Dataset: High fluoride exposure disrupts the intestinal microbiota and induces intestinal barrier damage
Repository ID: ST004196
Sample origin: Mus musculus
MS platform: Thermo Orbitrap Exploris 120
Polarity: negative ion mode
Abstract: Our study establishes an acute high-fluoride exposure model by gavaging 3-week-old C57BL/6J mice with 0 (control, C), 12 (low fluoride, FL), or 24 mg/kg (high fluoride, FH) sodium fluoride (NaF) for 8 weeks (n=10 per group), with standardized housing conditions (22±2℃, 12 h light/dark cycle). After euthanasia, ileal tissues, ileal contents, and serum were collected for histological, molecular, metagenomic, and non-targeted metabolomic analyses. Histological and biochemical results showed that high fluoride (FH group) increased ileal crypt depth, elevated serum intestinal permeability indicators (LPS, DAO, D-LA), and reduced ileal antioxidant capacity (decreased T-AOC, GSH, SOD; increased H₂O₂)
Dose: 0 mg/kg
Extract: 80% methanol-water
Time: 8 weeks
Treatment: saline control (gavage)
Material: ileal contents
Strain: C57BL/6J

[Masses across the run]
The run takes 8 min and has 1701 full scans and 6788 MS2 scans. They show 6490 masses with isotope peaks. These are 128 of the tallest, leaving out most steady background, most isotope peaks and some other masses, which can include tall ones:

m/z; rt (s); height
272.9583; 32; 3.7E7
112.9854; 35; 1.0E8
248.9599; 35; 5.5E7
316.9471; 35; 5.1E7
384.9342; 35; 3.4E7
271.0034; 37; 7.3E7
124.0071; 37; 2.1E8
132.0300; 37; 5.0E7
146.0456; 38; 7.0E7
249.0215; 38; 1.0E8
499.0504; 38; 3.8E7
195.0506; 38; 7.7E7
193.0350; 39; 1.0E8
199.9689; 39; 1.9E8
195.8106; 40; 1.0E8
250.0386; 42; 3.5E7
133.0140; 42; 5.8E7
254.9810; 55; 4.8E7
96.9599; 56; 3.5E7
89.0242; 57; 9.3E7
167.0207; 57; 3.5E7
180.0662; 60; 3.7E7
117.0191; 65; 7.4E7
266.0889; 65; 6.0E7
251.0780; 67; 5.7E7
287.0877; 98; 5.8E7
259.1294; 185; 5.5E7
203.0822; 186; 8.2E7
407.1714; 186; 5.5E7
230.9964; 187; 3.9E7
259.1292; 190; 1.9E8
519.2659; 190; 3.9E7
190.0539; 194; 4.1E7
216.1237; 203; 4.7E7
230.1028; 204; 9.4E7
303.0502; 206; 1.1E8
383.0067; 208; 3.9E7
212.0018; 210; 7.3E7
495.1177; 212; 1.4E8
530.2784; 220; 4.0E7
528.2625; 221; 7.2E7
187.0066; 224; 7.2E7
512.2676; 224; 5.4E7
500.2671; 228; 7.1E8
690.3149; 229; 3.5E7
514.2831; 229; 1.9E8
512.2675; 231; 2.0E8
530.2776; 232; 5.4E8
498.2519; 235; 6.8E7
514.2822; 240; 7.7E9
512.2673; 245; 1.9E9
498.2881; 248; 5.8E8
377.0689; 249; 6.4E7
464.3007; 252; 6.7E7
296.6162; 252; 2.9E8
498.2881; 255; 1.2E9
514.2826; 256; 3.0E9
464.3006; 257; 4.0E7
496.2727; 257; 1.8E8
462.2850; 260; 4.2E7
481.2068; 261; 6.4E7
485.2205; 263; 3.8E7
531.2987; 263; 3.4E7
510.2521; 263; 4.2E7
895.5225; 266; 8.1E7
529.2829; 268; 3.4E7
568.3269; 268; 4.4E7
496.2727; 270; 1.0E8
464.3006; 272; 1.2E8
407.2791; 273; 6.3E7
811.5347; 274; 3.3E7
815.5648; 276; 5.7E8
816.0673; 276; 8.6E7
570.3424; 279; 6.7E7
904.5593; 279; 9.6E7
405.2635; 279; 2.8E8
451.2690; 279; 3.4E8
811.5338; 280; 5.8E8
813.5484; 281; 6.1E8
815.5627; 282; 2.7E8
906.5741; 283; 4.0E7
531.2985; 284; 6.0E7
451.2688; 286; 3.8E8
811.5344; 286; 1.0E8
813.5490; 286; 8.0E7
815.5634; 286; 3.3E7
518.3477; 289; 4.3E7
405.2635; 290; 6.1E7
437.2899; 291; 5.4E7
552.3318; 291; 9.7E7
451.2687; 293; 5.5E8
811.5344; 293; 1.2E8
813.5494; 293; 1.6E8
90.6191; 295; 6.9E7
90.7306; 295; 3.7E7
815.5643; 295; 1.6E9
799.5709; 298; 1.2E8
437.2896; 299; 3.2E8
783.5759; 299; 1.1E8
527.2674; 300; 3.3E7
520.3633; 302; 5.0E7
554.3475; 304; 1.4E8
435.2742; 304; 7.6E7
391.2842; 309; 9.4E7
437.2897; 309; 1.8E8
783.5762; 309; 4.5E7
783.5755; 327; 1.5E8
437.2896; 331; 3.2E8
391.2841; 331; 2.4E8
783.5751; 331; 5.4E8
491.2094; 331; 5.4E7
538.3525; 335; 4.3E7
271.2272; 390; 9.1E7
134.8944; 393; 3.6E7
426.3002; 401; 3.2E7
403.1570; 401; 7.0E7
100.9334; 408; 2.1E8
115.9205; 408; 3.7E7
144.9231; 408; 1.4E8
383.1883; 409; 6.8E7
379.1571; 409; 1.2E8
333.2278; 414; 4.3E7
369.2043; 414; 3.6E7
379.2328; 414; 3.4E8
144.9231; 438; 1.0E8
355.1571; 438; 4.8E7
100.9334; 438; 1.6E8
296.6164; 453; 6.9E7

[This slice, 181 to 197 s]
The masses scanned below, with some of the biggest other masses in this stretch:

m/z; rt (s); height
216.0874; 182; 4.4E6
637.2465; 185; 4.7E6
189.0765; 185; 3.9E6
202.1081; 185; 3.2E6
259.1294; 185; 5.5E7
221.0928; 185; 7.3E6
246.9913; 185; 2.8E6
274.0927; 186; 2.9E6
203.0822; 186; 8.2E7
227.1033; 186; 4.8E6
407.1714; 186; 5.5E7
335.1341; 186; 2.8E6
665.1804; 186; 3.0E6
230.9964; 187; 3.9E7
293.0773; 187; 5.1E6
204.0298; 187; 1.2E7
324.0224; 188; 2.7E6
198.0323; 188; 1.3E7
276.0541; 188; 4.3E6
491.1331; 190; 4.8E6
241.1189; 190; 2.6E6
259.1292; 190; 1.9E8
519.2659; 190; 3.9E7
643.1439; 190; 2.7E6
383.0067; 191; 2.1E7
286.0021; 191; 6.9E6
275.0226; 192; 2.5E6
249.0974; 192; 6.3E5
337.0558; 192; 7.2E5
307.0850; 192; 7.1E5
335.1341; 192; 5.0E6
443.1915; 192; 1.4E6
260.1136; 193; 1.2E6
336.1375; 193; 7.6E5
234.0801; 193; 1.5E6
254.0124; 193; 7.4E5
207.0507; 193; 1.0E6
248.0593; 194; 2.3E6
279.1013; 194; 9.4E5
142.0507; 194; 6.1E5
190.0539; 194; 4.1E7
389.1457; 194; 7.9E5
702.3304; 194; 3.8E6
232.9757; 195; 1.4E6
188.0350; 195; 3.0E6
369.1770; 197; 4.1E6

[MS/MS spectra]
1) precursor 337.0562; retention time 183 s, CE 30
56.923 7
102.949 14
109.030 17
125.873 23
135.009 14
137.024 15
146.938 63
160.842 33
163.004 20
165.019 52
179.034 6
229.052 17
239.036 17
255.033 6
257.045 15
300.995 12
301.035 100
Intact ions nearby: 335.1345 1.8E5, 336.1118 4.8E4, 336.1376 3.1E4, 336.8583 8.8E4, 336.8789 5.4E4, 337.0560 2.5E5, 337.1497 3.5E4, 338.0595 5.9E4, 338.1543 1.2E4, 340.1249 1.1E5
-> Best ion formula, uncertain: C15H13O9-. A better scan would help confirm this.
Annotated peaks:
  301.035 C15H9O7-
  257.045 C14H9O5-
  179.034 C9H7O4-
  165.019 C8H5O4-
  137.024 C7H5O3-
  109.030 C6H5O2-

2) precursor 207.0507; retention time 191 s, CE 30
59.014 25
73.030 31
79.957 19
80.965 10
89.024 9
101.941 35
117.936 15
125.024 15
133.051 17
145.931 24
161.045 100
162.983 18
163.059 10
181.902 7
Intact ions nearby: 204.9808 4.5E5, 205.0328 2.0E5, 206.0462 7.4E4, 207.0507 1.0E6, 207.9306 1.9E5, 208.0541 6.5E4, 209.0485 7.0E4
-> The ion is C7H11O7-.
Annotated peaks:
  161.045 C6H9O5-
  133.051 C5H9O4-
  125.024 C6H5O3-
  89.024 C3H5O3-
  73.030 C3H5O2-
  59.014 C2H3O2-

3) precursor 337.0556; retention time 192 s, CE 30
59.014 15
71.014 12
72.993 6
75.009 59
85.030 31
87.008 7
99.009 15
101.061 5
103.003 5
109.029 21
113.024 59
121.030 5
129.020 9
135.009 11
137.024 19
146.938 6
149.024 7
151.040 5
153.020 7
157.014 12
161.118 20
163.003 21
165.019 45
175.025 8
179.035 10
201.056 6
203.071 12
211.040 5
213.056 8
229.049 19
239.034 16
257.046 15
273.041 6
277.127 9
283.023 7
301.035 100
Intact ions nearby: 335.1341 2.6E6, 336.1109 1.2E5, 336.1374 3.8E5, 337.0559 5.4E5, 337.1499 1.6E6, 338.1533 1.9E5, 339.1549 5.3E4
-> Best ion formula, uncertain: C15H13O9-. The spectrum may be mixed.
Annotated peaks:
  301.035 C15H9O7-
  273.041 C14H9O6-
  257.046 C14H9O5-
  229.049 C13H9O4-
  213.056 C13H9O3-
  211.040 C13H7O3-
  203.071 C12H11O3-
  179.035 C9H7O4-
  175.025 C6H7O6-
  165.019 C8H5O4-
  157.014 C6H5O5-
  153.020 C7H5O4-
  151.040 C8H7O3-
  149.024 C8H5O3-
  137.024 C7H5O3-
  129.020 C5H5O4-
  121.030 C7H5O2-
  113.024 C5H5O3-
  109.029 C6H5O2-
  103.003 C3H3O4-
  99.009 C4H3O3-
  87.008 C3H3O3-
  85.030 C4H5O2-
  75.009 C2H3O3-
  72.993 C2HO3-
  71.014 C3H3O2-
  59.014 C2H3O2-

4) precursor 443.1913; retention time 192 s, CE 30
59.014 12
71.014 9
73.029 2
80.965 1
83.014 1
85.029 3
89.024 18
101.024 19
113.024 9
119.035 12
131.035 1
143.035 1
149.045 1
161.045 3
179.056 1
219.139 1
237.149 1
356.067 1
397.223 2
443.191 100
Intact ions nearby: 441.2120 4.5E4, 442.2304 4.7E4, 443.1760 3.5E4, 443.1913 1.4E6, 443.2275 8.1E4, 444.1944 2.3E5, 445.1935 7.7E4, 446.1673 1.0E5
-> C21H31O10-; most likely C21H32O10 as [M-H]-. No structure assigned. Likely class: Prenol lipids.
Annotated peaks:
  443.191 C21H31O10- precursor
  237.149 C14H21O3-
  219.139 C14H19O2-
  179.056 C6H11O6-
  161.045 C6H9O5-
  149.045 C5H9O5-
  143.035 C6H7O4-
  131.035 C5H7O4-
  119.035 C4H7O4-
  113.024 C5H5O3-
  101.024 C4H5O3-
  89.024 C3H5O3-
  85.029 C4H5O2-
  83.014 C4H3O2-
  73.029 C3H5O2-
  71.014 C3H3O2-
  59.014 C2H3O2-
Possible structures for C21H32O10 [M-H]- (probability):
  dihydrophaseic acid 4-O-glucoside, CC(C=CC1(O)C2(C)COC1(C)CC(OC1OC(CO)C(O)C(O)C1O)C2)=CC(=O)O, p=10%
  not listed, p=90%

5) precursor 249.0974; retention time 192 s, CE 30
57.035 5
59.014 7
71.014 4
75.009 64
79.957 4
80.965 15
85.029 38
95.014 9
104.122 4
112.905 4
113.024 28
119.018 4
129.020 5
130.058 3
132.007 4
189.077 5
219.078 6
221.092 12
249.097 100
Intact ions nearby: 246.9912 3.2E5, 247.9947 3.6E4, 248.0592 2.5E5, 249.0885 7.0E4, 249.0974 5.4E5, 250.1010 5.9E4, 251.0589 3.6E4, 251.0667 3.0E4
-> C10H17O7-; most likely C10H18O7 as [M-H]-. No structure assigned.
Annotated peaks:
  249.097 C10H17O7- precursor
  189.077 C8H13O5-
  129.020 C5H5O4-
  113.024 C5H5O3-
  95.014 C5H3O2-
  85.029 C4H5O2-
  75.009 C2H3O3-
  71.014 C3H3O2-
  59.014 C2H3O2-
  57.035 C3H5O-

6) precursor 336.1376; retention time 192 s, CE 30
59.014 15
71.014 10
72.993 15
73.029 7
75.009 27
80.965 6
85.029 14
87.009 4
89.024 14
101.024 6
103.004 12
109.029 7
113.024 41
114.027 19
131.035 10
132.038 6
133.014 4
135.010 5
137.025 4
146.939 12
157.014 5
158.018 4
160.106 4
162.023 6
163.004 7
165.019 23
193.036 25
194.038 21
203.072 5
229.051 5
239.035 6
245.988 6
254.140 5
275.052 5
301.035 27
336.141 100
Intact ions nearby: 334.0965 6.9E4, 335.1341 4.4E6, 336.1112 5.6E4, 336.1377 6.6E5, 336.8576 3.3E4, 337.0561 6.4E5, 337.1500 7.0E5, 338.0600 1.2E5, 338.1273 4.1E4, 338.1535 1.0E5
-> C14H23O9-; most likely C14H24O9 as [M-H]-. No structure assigned. What was isolated is the M+1 isotope of that ion.

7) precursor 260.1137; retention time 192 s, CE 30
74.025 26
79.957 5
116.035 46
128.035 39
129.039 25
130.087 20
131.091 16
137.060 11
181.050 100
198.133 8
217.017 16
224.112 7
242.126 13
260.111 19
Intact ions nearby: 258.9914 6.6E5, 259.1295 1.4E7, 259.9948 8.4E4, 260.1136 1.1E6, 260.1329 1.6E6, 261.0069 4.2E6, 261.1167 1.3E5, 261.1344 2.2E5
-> C11H18NO6-; most likely C11H19NO6 as [M-H]-. No structure assigned. Likely class: Carboxylic acids and derivatives.
Annotated peaks:
  260.111 C11H18NO6- precursor
  181.050 C9H9O4-
  137.060 C8H9O2-
  130.087 C6H12NO2-
  128.035 C5H6NO3-
  116.035 C4H6NO3-
  74.025 C2H4NO2-
Possible structures for C11H19NO6 [M-H]- (probability):
  O=C(O)CCCCCC(O)CC(=O)NCC(=O)O (in silico), p=15%
  not listed, p=85%

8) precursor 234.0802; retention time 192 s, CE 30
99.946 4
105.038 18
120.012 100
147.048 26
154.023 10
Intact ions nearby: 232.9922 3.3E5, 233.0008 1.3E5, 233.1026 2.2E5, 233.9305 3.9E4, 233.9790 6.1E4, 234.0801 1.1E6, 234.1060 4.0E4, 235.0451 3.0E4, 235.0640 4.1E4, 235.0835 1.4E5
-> C9H16NO4S-; most likely C9H17NO4S as [M-H]-. No structure assigned.
Annotated peaks:
  147.048 C6H11O2S-
  120.012 C3H6NO2S-
  105.038 C4H9OS-

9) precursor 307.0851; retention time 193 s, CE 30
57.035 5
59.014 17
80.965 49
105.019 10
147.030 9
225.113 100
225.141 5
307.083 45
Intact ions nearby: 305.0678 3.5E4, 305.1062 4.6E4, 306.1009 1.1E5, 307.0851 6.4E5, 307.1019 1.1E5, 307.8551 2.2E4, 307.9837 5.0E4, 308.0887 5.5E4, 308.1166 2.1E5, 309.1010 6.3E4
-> The ion is C12H19O7S-.
Annotated peaks:
  307.083 C12H19O7S- precursor
  225.113 C12H17O4-
  147.030 C5H7O5-
  105.019 C3H5O4-
  80.965 HO3S-
  59.014 C2H3O2-
  57.035 C3H5O-

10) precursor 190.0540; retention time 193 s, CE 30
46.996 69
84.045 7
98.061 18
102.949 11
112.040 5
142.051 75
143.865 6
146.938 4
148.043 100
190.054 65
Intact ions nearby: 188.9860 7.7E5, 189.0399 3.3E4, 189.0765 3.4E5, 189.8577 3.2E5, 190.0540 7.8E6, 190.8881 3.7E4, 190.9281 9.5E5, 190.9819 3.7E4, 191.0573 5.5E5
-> Putatively N-acetyl-dl-methionine (C7H13NO3S, [M-H]-): CSCCC(NC(C)=O)C(=O)O. Belongs to Organic acids and derivatives > Carboxylic acids and derivatives.
Annotated peaks:
  190.054 C7H12NO3S- precursor
  148.043 C5H10NO2S-
  142.051 C6H8NO3-
  112.040 C5H6NO2-
  98.061 C5H8NO-
  84.045 C4H6NO-
  46.996 CH3S-

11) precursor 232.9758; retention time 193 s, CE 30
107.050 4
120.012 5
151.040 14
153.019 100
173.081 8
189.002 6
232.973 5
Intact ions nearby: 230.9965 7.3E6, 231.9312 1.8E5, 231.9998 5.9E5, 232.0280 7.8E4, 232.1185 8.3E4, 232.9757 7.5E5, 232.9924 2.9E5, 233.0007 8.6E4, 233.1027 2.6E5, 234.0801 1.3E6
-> C7H5O7S-; most likely C7H6O7S as [M-H]-. No structure assigned.
Annotated peaks:
  232.973 C7H5O7S- precursor
  153.019 C7H5O4-
Possible structures for C7H6O7S [M-H]- (probability):
  2-Hydroxy-5-(sulfooxy)benzoic acid, O=C(O)c1cc(OS(=O)(=O)O)ccc1O, p=11%
  O=C(O)c1ccc(OS(=O)(=O)O)c(O)c1, p=8%
  not listed, p=81%

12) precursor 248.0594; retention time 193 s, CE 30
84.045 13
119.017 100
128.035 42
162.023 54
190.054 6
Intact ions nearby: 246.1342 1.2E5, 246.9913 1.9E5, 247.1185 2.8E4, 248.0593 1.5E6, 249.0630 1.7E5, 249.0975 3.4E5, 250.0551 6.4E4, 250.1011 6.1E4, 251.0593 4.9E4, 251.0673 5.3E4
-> The ion is C9H14NO5S-. Likely class: Carboxylic acids and derivatives.
Annotated peaks:
  190.054 C7H12NO3S-
  162.023 C5H8NO3S-
  128.035 C5H6NO3-
  119.017 C4H7O2S-
  84.045 C4H6NO-

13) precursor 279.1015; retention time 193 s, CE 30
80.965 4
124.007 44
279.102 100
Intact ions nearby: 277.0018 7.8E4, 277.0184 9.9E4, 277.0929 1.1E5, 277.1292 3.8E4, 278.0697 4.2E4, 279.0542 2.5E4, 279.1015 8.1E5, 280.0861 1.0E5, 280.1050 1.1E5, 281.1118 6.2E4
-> C10H19N2O5S-; most likely C10H20N2O5S as [M-H]-. No structure assigned.
Annotated peaks:
  279.102 C10H19N2O5S- precursor
  124.007 C2H6NO3S-
  80.965 HO3S-

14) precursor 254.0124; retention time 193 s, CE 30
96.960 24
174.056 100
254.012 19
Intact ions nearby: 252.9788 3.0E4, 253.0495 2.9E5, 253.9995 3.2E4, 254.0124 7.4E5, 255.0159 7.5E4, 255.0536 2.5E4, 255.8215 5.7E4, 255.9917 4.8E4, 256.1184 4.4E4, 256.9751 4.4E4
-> C10H8NO5S-; most likely C10H9NO5S as [M-H]-. No structure assigned.
Annotated peaks:
  254.012 C10H8NO5S- precursor
  174.056 C10H8NO2-
  96.960 HO4S-

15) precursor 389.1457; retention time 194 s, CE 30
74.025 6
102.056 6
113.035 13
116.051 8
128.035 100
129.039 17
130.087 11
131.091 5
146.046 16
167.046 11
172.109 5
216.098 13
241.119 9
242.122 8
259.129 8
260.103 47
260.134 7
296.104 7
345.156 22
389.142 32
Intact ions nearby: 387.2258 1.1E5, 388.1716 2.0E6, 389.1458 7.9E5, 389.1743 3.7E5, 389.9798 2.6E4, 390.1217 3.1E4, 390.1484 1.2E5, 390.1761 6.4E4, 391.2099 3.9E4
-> The ion is C18H21N4O6-.
Annotated peaks:
  389.142 C18H21N4O6- precursor
  345.156 C17H21N4O4-
  296.104 C16H14N3O3-
  260.103 C13H14N3O3-
  241.119 C11H17N2O4-
  216.098 C8H14N3O4-
  172.109 C7H14N3O2-
  167.046 C7H7N2O3-
  146.046 C5H8NO4-
  130.087 C6H12NO2-
  128.035 C5H6NO3-
  116.051 C8H6N-
  113.035 C4H5N2O2-
  102.056 C4H8NO2-
  74.025 C2H4NO2-

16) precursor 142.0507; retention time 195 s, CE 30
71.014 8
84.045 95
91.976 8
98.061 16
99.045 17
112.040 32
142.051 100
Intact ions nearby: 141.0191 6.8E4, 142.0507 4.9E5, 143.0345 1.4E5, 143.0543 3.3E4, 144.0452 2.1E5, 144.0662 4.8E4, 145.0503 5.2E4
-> Appears at about the same time as scan 10, whose fragments include this mass, so it may be a piece formed before the scan. Going by this scan only: The ion is C6H8NO3-.
Annotated peaks:
  142.051 C6H8NO3- precursor
  112.040 C5H6NO2-
  99.045 C5H7O2-
  98.061 C5H8NO-
  84.045 C4H6NO-
  71.014 C3H3O2-

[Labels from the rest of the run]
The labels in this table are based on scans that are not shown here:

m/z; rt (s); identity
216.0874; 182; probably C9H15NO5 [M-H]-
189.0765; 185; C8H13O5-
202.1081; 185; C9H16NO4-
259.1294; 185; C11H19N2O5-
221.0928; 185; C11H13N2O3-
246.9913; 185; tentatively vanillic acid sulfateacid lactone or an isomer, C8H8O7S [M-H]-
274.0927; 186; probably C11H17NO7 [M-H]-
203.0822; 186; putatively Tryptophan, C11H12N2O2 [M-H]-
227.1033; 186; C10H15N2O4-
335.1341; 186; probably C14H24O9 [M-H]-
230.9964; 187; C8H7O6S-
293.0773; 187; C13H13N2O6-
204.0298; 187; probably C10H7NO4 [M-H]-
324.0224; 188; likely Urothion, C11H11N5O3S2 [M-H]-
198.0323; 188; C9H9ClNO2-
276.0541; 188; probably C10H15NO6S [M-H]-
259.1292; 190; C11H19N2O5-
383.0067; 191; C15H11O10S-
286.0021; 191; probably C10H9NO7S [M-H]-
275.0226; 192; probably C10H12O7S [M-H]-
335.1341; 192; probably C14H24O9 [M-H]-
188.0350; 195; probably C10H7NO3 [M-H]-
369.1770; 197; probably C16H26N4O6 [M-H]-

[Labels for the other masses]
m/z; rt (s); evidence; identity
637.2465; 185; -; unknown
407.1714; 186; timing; probably [2M-H]- of the molecule that gives 203.0822 (putatively Tryptophan)
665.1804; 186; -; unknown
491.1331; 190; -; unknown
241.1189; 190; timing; probably [M-H-H2O]- of the molecule that gives 259.1292 (C11H20N2O5)
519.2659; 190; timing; probably [2M-H]- of the molecule that gives 259.1292 (C11H20N2O5)
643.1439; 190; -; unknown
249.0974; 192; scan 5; probably C10H18O7 [M-H]-
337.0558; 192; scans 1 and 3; tentatively C15H13O9-
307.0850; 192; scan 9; C12H19O7S-
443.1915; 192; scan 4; probably C21H32O10 [M-H]-
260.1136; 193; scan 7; probably C11H19NO6 [M-H]-
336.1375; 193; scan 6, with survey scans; probably an isotope peak of 335.1341
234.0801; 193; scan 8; probably C9H17NO4S [M-H]-
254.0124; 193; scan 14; probably C10H9NO5S [M-H]-
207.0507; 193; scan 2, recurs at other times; C7H11O7- (perhaps background, or a peak's tail)
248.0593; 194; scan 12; C9H14NO5S-
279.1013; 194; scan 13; probably C10H20N2O5S [M-H]-
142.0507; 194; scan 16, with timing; C6H8NO3-, probably an in-source fragment of the molecule that gives 190.0539 (putatively N-acetyl-dl-methionine)
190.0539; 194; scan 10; putatively N-acetyl-dl-methionine, C7H13NO3S [M-H]-
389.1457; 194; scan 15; C18H21N4O6-
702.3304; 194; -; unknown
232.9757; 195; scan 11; probably C7H6O7S [M-H]-

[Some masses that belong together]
- At 186 s, 2 masses probably come from one molecule, putatively Tryptophan (C11H12N2O2): 203.0822 [M-H]- and 407.1714 [2M-H]-.
- At 190 s, 3 masses probably come from one molecule, C11H20N2O5: 259.1292 [M-H]-, 241.1189 [M-H-H2O]- and 519.2659 [2M-H]-.
- At 194 s, 2 masses probably come from one molecule, putatively N-acetyl-dl-methionine (C7H13NO3S): 190.0539 [M-H]- and 142.0507 fragment.